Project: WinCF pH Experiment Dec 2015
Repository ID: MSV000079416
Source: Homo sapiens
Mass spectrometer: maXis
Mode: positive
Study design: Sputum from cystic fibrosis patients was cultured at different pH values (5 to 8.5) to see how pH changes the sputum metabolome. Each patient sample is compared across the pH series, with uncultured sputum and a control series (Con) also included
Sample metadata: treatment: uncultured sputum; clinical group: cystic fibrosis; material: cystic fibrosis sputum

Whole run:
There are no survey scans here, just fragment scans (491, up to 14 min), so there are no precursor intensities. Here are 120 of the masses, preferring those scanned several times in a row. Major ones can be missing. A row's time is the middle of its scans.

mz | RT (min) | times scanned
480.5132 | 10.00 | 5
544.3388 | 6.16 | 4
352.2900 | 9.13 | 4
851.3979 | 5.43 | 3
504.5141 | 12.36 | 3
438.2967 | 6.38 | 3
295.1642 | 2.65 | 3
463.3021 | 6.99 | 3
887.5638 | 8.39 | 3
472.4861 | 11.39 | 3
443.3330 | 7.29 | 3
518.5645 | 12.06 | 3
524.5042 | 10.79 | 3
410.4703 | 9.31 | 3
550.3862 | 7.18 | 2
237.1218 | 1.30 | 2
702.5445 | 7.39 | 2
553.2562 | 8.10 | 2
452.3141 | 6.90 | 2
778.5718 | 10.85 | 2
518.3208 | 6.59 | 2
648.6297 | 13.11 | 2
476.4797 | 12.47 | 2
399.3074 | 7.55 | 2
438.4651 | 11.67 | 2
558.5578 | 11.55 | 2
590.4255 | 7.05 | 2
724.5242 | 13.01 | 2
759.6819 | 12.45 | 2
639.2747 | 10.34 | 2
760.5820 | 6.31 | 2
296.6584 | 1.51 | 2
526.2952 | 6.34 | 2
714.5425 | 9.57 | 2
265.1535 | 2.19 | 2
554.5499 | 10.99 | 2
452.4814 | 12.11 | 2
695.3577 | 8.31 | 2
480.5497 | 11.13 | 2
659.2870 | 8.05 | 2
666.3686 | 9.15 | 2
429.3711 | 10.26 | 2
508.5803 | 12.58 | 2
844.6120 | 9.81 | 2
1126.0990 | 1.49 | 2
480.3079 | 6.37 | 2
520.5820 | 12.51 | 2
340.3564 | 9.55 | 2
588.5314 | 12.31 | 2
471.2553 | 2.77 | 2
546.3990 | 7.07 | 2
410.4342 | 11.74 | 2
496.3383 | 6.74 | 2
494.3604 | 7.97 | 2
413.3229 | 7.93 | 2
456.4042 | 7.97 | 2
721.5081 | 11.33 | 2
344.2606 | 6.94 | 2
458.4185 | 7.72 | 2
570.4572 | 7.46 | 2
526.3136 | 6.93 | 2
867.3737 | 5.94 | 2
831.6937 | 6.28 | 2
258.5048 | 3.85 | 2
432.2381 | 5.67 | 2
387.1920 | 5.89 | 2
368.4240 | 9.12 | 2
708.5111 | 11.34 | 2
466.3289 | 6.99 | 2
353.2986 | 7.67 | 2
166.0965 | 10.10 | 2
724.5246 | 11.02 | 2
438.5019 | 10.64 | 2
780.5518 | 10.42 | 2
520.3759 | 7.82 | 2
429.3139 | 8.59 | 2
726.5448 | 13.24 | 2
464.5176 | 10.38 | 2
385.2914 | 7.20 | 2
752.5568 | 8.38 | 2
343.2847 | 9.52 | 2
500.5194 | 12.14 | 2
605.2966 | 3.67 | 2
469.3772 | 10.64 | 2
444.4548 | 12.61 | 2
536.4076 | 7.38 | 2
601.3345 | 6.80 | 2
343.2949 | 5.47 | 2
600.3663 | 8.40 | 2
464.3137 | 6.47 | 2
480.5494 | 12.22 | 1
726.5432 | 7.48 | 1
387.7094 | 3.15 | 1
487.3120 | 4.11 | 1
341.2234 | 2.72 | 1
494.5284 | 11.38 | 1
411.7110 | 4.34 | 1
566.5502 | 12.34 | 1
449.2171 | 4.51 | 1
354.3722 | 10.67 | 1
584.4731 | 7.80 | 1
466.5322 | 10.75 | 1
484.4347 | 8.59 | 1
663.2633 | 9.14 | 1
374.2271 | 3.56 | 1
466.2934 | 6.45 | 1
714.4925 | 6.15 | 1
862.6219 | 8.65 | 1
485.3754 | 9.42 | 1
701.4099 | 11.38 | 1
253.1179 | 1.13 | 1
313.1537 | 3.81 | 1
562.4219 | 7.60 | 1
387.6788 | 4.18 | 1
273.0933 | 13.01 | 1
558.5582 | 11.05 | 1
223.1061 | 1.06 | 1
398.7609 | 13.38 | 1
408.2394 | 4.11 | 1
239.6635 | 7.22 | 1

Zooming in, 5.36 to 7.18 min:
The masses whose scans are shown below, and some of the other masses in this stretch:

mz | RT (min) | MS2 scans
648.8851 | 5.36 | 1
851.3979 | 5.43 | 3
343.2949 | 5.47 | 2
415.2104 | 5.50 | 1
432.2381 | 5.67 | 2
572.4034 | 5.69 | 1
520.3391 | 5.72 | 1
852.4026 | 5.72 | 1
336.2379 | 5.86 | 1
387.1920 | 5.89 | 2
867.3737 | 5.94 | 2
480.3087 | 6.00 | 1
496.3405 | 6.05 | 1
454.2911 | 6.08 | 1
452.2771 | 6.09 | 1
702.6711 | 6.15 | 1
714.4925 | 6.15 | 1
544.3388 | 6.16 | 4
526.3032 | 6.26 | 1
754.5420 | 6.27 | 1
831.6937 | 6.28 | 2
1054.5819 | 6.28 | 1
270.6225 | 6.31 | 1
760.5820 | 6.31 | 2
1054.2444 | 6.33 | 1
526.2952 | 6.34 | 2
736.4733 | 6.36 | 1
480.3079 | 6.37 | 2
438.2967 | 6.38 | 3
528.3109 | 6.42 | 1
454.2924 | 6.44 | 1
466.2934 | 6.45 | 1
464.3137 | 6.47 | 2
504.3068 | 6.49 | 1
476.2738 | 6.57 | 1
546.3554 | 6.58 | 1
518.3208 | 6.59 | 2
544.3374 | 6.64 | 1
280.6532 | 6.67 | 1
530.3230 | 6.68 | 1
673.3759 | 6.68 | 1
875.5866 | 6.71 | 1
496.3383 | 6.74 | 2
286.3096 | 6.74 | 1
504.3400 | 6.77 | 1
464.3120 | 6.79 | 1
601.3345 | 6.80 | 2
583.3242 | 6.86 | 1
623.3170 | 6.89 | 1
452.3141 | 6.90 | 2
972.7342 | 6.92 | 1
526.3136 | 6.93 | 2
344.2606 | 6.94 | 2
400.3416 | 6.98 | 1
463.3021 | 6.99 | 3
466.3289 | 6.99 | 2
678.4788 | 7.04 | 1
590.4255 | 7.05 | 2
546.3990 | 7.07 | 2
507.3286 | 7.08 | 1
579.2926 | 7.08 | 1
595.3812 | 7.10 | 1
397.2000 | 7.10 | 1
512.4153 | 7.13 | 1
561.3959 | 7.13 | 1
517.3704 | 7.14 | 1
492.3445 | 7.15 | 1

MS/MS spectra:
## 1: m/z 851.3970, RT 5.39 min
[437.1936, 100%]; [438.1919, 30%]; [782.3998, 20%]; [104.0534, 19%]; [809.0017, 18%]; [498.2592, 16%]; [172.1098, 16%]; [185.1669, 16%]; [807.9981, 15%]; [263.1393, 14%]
Ion formula probably C48H60NaO12+. Another ion of the same compound would help confirm this. Estimated probability 0.55.
Peak formulas, by exact mass: 438.1919 C31H27NaO+• | 263.1393 C17H20NaO+

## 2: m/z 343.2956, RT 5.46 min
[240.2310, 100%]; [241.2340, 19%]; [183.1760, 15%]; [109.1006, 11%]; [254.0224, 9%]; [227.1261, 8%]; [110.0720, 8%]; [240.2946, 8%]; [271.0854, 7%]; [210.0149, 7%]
Ion formula probably C19H39N2O3+. Estimated probability 0.55.
Peak formulas, by exact mass: 240.2310 C15H30NO+ (C4H9NO2 lost) | 109.1006 C8H13+

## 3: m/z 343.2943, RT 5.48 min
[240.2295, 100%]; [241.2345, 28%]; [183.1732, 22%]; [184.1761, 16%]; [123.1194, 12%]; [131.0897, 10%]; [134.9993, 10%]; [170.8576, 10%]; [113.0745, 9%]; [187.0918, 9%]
The ion is C19H39N2O3+. Estimated probability 0.99. Class: Carboxylic acids and derivatives.
Peak formulas, by exact mass: 240.2295 C15H30NO+ (C4H9NO2 lost) | 183.1732 C12H23O+ (C7H16N2O2 lost)

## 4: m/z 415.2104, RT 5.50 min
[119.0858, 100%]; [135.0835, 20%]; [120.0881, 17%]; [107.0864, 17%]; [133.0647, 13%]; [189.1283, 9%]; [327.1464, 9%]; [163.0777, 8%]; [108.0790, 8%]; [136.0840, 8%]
Ion formula probably C24H31O6+. This scan alone may not settle the call. Estimated probability 0.86.
Peak formulas, by exact mass: 133.0647 C9H9O+ | 119.0858 C9H11+
Candidates, with the chance of each: Gelomulide O, CC(=O)OC1CC(OC(C)=O)C2(C)C(CCC34OC3C3=C(C)C(=O)OC3CC42)C1(C)C as [M+H-H2O]+ 15% | Dimethyldibenzylidene sorbitol, Cc1ccc(C2OC3COC(c4ccc(C)c(C)c4)OC3C(C(O)CO)O2)cc1C as [M+H]+ 13% | something else 72%

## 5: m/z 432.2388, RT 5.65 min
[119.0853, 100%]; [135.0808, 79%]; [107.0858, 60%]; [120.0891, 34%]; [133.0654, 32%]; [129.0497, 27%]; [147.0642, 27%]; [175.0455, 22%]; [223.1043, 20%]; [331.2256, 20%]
Ion formula probably C24H34NO6+. This scan alone may not settle the call. Estimated probability 0.63.
Peak formulas, by exact mass: 331.2256 C21H31O3+ (C3H3NO3 lost) | 147.0642 C6H11O4+ | 135.0808 C9H11O+ | 133.0654 C9H9O+ | 119.0853 C9H11+ | 107.0858 C8H11+

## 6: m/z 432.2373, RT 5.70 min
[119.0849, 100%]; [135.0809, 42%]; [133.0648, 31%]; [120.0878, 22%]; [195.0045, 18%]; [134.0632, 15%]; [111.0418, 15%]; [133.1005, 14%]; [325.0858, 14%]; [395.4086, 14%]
Ion formula probably C24H34NO6+.

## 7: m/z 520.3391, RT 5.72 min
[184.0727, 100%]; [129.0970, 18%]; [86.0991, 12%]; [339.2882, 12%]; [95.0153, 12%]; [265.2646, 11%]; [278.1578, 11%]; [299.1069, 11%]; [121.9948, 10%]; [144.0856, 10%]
Ion formula probably C26H51NO7P+. Estimated probability 0.58. Class: Glycerophospholipids.
Peak formulas, by exact mass: 339.2882 C21H39O3+ (C5H12NO4P lost)

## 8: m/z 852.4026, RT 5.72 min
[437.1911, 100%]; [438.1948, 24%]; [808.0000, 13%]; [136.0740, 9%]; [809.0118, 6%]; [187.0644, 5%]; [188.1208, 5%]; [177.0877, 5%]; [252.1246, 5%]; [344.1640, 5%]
Ion formula probably C48H60NaO12+. The selected precursor is its M+1 isotope peak. Estimated probability 0.52.

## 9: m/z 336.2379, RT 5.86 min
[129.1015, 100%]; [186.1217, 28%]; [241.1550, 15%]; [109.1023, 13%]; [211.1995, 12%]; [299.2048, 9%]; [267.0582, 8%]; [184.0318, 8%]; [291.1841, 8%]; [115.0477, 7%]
Formula: undetermined. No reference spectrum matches.

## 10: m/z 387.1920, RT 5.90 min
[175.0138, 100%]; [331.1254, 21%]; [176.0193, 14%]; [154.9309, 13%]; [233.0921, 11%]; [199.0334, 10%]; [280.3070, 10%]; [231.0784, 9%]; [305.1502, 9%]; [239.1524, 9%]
Formula: undetermined. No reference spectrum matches.

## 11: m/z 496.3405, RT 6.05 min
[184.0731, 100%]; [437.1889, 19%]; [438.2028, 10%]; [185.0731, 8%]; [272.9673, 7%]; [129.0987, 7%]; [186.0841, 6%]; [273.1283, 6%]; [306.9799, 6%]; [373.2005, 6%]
The ion is C24H51NO7P+. Estimated probability 0.92. Class: Glycerophospholipids. This scan alone may not settle the call.

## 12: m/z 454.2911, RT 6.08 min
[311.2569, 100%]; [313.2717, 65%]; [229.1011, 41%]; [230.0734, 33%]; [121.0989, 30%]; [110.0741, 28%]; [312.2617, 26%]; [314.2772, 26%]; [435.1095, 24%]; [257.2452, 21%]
lysophosphatidylethanolamine; LPE 16:0; C21H44NO7P; [M+H]+.
Peak formulas, by exact mass: 313.2717 C19H37O3+ (C2H8NO4P lost) | 311.2569 C19H35O3+ | 257.2452 C16H33O2+ (C5H12NO5P lost)

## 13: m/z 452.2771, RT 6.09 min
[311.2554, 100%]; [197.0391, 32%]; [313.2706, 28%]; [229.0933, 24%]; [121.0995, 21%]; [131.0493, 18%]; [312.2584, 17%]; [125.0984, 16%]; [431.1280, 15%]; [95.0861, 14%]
LPE 16:1, C21H42NO7P, [M+H]+; lysophosphatidylethanolamine by its class-specific fragments.
Peak formulas, by exact mass: 313.2706 C19H37O3+ (C2H6NO4P lost) | 311.2554 C19H35O3+ (C2H8NO4P lost) | 131.0493 C9H7O+ | 95.0861 C7H11+

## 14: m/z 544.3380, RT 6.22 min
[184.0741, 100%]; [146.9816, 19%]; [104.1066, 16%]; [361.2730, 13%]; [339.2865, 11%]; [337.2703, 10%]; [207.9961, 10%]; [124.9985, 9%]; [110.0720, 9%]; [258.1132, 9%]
Likely formula C28H50NO7P ([M+H]+, ion C28H51NO7P+). Estimated probability 0.84. Class: Glycerophospholipids.
Peak formulas, by exact mass: 361.2730 C23H37O3+ (C5H14NO4P lost) | 339.2865 C21H39O3+ | 337.2703 C21H37O3+ | 258.1132 C15H16NO3+ | 124.9985 C2H6O4P+ | 104.1066 C5H14NO+

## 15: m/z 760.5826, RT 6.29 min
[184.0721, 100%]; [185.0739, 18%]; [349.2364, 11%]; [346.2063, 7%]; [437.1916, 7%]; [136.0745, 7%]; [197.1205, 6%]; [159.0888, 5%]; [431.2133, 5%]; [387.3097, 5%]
Level 3: PC 34:1 | C42H82NO8P | [M+H]+.
Peak formulas, by exact mass: 387.3097 C22H43O5+ | 349.2364 C21H33O4+ | 136.0745 C8H10NO+

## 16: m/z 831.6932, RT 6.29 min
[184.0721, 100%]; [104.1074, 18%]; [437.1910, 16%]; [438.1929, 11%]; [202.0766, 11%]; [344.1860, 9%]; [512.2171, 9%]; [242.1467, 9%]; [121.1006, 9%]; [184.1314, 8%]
Ion formula probably C47H96N2O7P+. Estimated probability 0.50.
Peak formulas, by exact mass: 184.1314 C10H18NO2+ | 121.1006 C9H13+ | 104.1074 C5H14NO+

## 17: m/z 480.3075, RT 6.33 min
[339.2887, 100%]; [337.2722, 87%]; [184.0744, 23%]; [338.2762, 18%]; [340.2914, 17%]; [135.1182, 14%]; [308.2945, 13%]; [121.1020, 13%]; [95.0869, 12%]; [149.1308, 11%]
Ion formula probably C23H47NO7P+. Estimated probability 0.75. Class: Glycerophospholipids.
Peak formulas, by exact mass: 339.2887 C21H39O3+ (C2H8NO4P lost) | 337.2722 C21H37O3+ | 308.2945 C20H38NO+ (C3H9O6P lost) | 149.1308 C11H17+

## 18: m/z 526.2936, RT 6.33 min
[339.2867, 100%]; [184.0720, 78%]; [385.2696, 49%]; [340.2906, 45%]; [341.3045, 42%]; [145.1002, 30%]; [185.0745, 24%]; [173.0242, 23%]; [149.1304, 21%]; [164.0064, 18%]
Fragments with one fitting formula: 145.1002 C11H13+. Formula: undetermined. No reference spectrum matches.

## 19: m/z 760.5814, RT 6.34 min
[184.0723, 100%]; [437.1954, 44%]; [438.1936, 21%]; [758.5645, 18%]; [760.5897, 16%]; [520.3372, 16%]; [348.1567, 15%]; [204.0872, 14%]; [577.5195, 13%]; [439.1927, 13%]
Fragments are those of a phosphatidylcholine. Mass fits PC 34:1, C42H82NO8P, as [M+H]+.
Peak formulas, by exact mass: 760.5897 C42H83NO8P+ precursor | 520.3372 C26H51NO7P+ | 204.0872 C8H14NO5+

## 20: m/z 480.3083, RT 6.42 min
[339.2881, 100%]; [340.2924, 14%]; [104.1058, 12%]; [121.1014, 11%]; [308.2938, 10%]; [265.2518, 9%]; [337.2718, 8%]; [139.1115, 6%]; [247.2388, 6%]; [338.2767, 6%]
lysophosphatidylethanolamine; LPE 18:1; C23H46NO7P; [M+H]+.
Peak formulas, by exact mass: 339.2881 C21H39O3+ (C2H8NO4P lost) | 337.2718 C21H37O3+ | 308.2938 C20H38NO+ (C3H9O6P lost) | 265.2518 C18H33O+ | 139.1115 C9H15O+ | 121.1014 C9H13+

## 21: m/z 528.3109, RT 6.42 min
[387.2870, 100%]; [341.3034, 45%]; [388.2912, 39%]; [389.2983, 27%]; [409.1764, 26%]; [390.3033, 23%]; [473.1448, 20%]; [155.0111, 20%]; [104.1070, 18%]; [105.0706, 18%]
Fragments with one fitting formula: 105.0706 C8H9+, 104.1070 C5H14NO+. Often a marker: 104.1070 (choline); isomers are possible. Formula: undetermined. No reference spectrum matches.

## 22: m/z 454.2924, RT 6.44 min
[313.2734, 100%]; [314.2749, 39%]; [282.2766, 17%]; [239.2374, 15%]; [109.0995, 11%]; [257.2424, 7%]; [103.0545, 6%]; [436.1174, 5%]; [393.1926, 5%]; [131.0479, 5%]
lysophosphatidylethanolamine; LPE 16:0; C21H44NO7P; [M+H]+.
Peak formulas, by exact mass: 313.2734 C19H37O3+ (C2H8NO4P lost) | 282.2766 C18H36NO+ (C3H9O6P lost) | 239.2374 C16H31O+ | 131.0479 C9H7O+ | 103.0545 C8H7+

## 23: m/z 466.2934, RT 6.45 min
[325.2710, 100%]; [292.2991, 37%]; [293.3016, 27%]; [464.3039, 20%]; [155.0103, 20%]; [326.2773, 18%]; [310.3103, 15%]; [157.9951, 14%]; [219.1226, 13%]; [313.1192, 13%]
Ion formula probably C22H45NO7P+. This scan alone may not settle the call.

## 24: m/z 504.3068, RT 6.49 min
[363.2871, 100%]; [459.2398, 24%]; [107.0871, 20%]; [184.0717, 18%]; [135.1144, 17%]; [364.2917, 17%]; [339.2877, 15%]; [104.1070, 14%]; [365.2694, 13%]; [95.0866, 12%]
The ion is C25H47NO7P+. Estimated probability 0.96. Class: Glycerophospholipids.
Peak formulas, by exact mass: 365.2694 C22H37O4+ (C3H10NO3P lost) | 363.2871 C23H39O3+ (C2H8NO4P lost) | 339.2877 C21H39O3+ (C4H8NO4P lost) | 104.1070 C5H14NO+

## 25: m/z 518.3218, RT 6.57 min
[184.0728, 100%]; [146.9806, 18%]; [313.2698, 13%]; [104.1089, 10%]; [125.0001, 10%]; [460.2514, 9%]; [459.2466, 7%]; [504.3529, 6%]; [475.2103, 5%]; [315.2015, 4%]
The ion is C24H50NNaO7P+. Estimated probability 1.00. Class: Glycerophospholipids.
Peak formulas, by exact mass: 459.2466 C21H41NaO7P+ (C3H9N lost) | 146.9806 C2H5NaO4P+

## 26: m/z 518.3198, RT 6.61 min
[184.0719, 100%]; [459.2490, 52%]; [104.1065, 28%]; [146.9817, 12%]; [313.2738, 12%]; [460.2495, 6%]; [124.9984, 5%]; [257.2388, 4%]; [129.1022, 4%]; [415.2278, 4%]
The ion is C24H50NNaO7P+. Estimated probability 0.97. Class: Glycerophospholipids.
Peak formulas, by exact mass: 459.2490 C21H41NaO7P+ (C3H9N lost) | 313.2738 C19H37O3+ | 146.9817 C2H5NaO4P+ | 104.1065 C5H14NO+

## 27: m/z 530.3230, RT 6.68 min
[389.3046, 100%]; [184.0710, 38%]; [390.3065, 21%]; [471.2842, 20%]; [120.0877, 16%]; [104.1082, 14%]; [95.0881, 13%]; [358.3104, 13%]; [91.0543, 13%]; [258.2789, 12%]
The ion is C27H49NO7P+. Estimated probability 0.96. Class: Glycerophospholipids.
Peak formulas, by exact mass: 471.2842 C25H44O6P+ (C2H5NO lost) | 389.3046 C25H41O3+ (C2H8NO4P lost) | 358.3104 C24H40NO+ (C3H9O6P lost) | 258.2789 C16H36NO+ | 91.0543 C7H7+

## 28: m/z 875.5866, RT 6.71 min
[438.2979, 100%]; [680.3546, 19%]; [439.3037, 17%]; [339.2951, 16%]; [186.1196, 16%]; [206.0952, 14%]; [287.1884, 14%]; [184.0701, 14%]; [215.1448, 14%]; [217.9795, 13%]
Ion formula probably C42H89N2O12P2+. Another ion of the same compound would help confirm this. Estimated probability 0.76.
Peak formulas, by exact mass: 206.0952 C15H12N+

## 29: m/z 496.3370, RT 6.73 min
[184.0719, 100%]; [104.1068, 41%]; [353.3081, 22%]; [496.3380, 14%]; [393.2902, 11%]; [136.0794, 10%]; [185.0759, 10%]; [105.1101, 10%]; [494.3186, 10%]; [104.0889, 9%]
lysophosphatidylcholine; LPC 16:0; C24H50NO7P; [M+H]+. Branching and the place of the chain on the backbone are not determined.
Peak formulas, by exact mass: 496.3380 C24H51NO7P+ precursor | 104.1068 C5H14NO+

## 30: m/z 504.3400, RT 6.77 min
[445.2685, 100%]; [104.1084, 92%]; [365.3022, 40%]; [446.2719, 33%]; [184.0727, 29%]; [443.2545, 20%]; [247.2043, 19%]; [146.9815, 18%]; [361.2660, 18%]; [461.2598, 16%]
A weak lead: LPC O-16:0, C24H52NO6P, [M+Na]+.

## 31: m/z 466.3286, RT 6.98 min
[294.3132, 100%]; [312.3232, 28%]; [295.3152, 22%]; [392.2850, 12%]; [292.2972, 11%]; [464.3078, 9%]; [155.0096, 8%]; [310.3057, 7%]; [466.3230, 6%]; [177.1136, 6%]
Likely formula C23H48NO6P ([M+H]+, ion C23H49NO6P+). Estimated probability 0.91. Class: Glycerophospholipids.
Peak formulas, by exact mass: 466.3230 C23H49NO6P+ precursor | 312.3232 C20H42NO+ (C3H7O5P lost) | 294.3132 C20H40N+ (C3H9O6P lost) | 292.2972 C20H38N+ | 155.0096 C3H8O5P+
Candidates for C23H48NO6P [M+H]+, with the chance of each: CCCCCCCCC=CCCCCCCCCNCCOP(=O)(O)OCC(O)CO (in silico) 9% | something else 91%

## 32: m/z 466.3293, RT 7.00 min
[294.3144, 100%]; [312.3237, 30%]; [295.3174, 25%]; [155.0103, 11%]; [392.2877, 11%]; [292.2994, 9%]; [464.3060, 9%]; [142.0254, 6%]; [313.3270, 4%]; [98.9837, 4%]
Likely formula C23H48NO6P ([M+H]+, ion C23H49NO6P+). Estimated probability 0.94. Class: Glycerophospholipids.
Peak formulas, by exact mass: 312.3237 C20H42NO+ (C3H7O5P lost) | 294.3144 C20H40N+ (C3H9O6P lost) | 292.2994 C20H38N+ | 155.0103 C3H8O5P+ | 142.0254 C2H9NO4P+ | 98.9837 H4O4P+
Candidates for C23H48NO6P [M+H]+, with the chance of each: CCCCCCCCC=CCCCCCCCCNCCOP(=O)(O)OCC(O)CO (in silico) 9% | something else 91%

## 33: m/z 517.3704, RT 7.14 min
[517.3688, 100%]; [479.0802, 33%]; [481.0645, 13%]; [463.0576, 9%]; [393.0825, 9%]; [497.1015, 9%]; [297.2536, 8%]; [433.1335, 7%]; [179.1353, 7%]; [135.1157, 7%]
Ion formula probably C26H54NaO8+. Another ion of the same compound would help confirm this.

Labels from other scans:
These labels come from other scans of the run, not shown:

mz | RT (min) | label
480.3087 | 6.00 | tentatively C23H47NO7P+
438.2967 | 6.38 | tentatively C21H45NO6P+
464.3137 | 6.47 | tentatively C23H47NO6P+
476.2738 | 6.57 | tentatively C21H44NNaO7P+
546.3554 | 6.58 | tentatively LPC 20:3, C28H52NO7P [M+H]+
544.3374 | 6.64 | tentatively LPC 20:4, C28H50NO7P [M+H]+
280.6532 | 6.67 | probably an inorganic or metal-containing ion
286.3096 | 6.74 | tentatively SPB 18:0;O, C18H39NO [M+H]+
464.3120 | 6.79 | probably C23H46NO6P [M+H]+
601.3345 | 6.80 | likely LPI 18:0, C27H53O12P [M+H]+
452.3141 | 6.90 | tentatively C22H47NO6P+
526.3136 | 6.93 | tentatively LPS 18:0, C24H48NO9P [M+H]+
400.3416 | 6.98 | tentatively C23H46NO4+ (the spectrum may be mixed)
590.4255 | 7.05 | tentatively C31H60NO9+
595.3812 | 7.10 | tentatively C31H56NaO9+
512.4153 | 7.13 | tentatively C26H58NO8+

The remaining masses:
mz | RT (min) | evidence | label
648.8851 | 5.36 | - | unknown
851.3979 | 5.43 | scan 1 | tentatively C48H60NaO12+
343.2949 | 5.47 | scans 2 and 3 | tentatively C19H39N2O3+
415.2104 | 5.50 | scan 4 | tentatively C24H31O6+
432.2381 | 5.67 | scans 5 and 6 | tentatively C24H34NO6+
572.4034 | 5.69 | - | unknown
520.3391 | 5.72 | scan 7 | tentatively C26H51NO7P+
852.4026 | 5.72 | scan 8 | perhaps an isotope peak of C48H60NaO12+
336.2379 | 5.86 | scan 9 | unknown
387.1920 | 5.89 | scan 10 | unknown
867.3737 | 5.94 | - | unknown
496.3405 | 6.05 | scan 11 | probably C24H51NO7P+
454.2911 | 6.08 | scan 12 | LPE 16:0, C21H44NO7P [M+H]+
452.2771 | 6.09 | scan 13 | LPE 16:1, C21H42NO7P [M+H]+
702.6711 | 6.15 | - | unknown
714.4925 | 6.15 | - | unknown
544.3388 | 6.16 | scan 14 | probably C28H50NO7P [M+H]+
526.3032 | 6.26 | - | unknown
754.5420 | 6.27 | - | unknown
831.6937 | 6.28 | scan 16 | tentatively C47H96N2O7P+
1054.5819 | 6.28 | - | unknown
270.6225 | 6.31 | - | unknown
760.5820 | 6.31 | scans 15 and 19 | PC 34:1, C42H82NO8P [M+H]+
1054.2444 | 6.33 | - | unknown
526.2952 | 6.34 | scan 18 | unknown
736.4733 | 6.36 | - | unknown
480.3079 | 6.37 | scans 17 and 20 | LPE 18:1, C23H46NO7P [M+H]+
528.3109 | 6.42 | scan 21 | unknown
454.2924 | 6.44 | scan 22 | LPE 16:0, C21H44NO7P [M+H]+
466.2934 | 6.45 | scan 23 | tentatively C22H45NO7P+
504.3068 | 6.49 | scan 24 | C25H47NO7P+
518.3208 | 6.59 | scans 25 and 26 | C24H50NNaO7P+
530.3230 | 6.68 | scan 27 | C27H49NO7P+
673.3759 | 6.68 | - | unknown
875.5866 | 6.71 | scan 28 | tentatively C42H89N2O12P2+
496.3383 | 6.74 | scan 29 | LPC 16:0, C24H50NO7P [M+H]+
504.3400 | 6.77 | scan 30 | tentatively LPC O-16:0, C24H52NO6P [M+Na]+
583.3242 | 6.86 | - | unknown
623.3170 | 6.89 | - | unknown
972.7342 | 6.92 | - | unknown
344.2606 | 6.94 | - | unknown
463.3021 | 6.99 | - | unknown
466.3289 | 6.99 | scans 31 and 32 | probably C23H48NO6P [M+H]+
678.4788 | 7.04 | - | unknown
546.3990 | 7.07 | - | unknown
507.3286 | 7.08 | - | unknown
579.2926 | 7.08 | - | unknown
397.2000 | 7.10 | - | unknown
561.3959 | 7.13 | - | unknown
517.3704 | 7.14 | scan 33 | tentatively C26H54NaO8+
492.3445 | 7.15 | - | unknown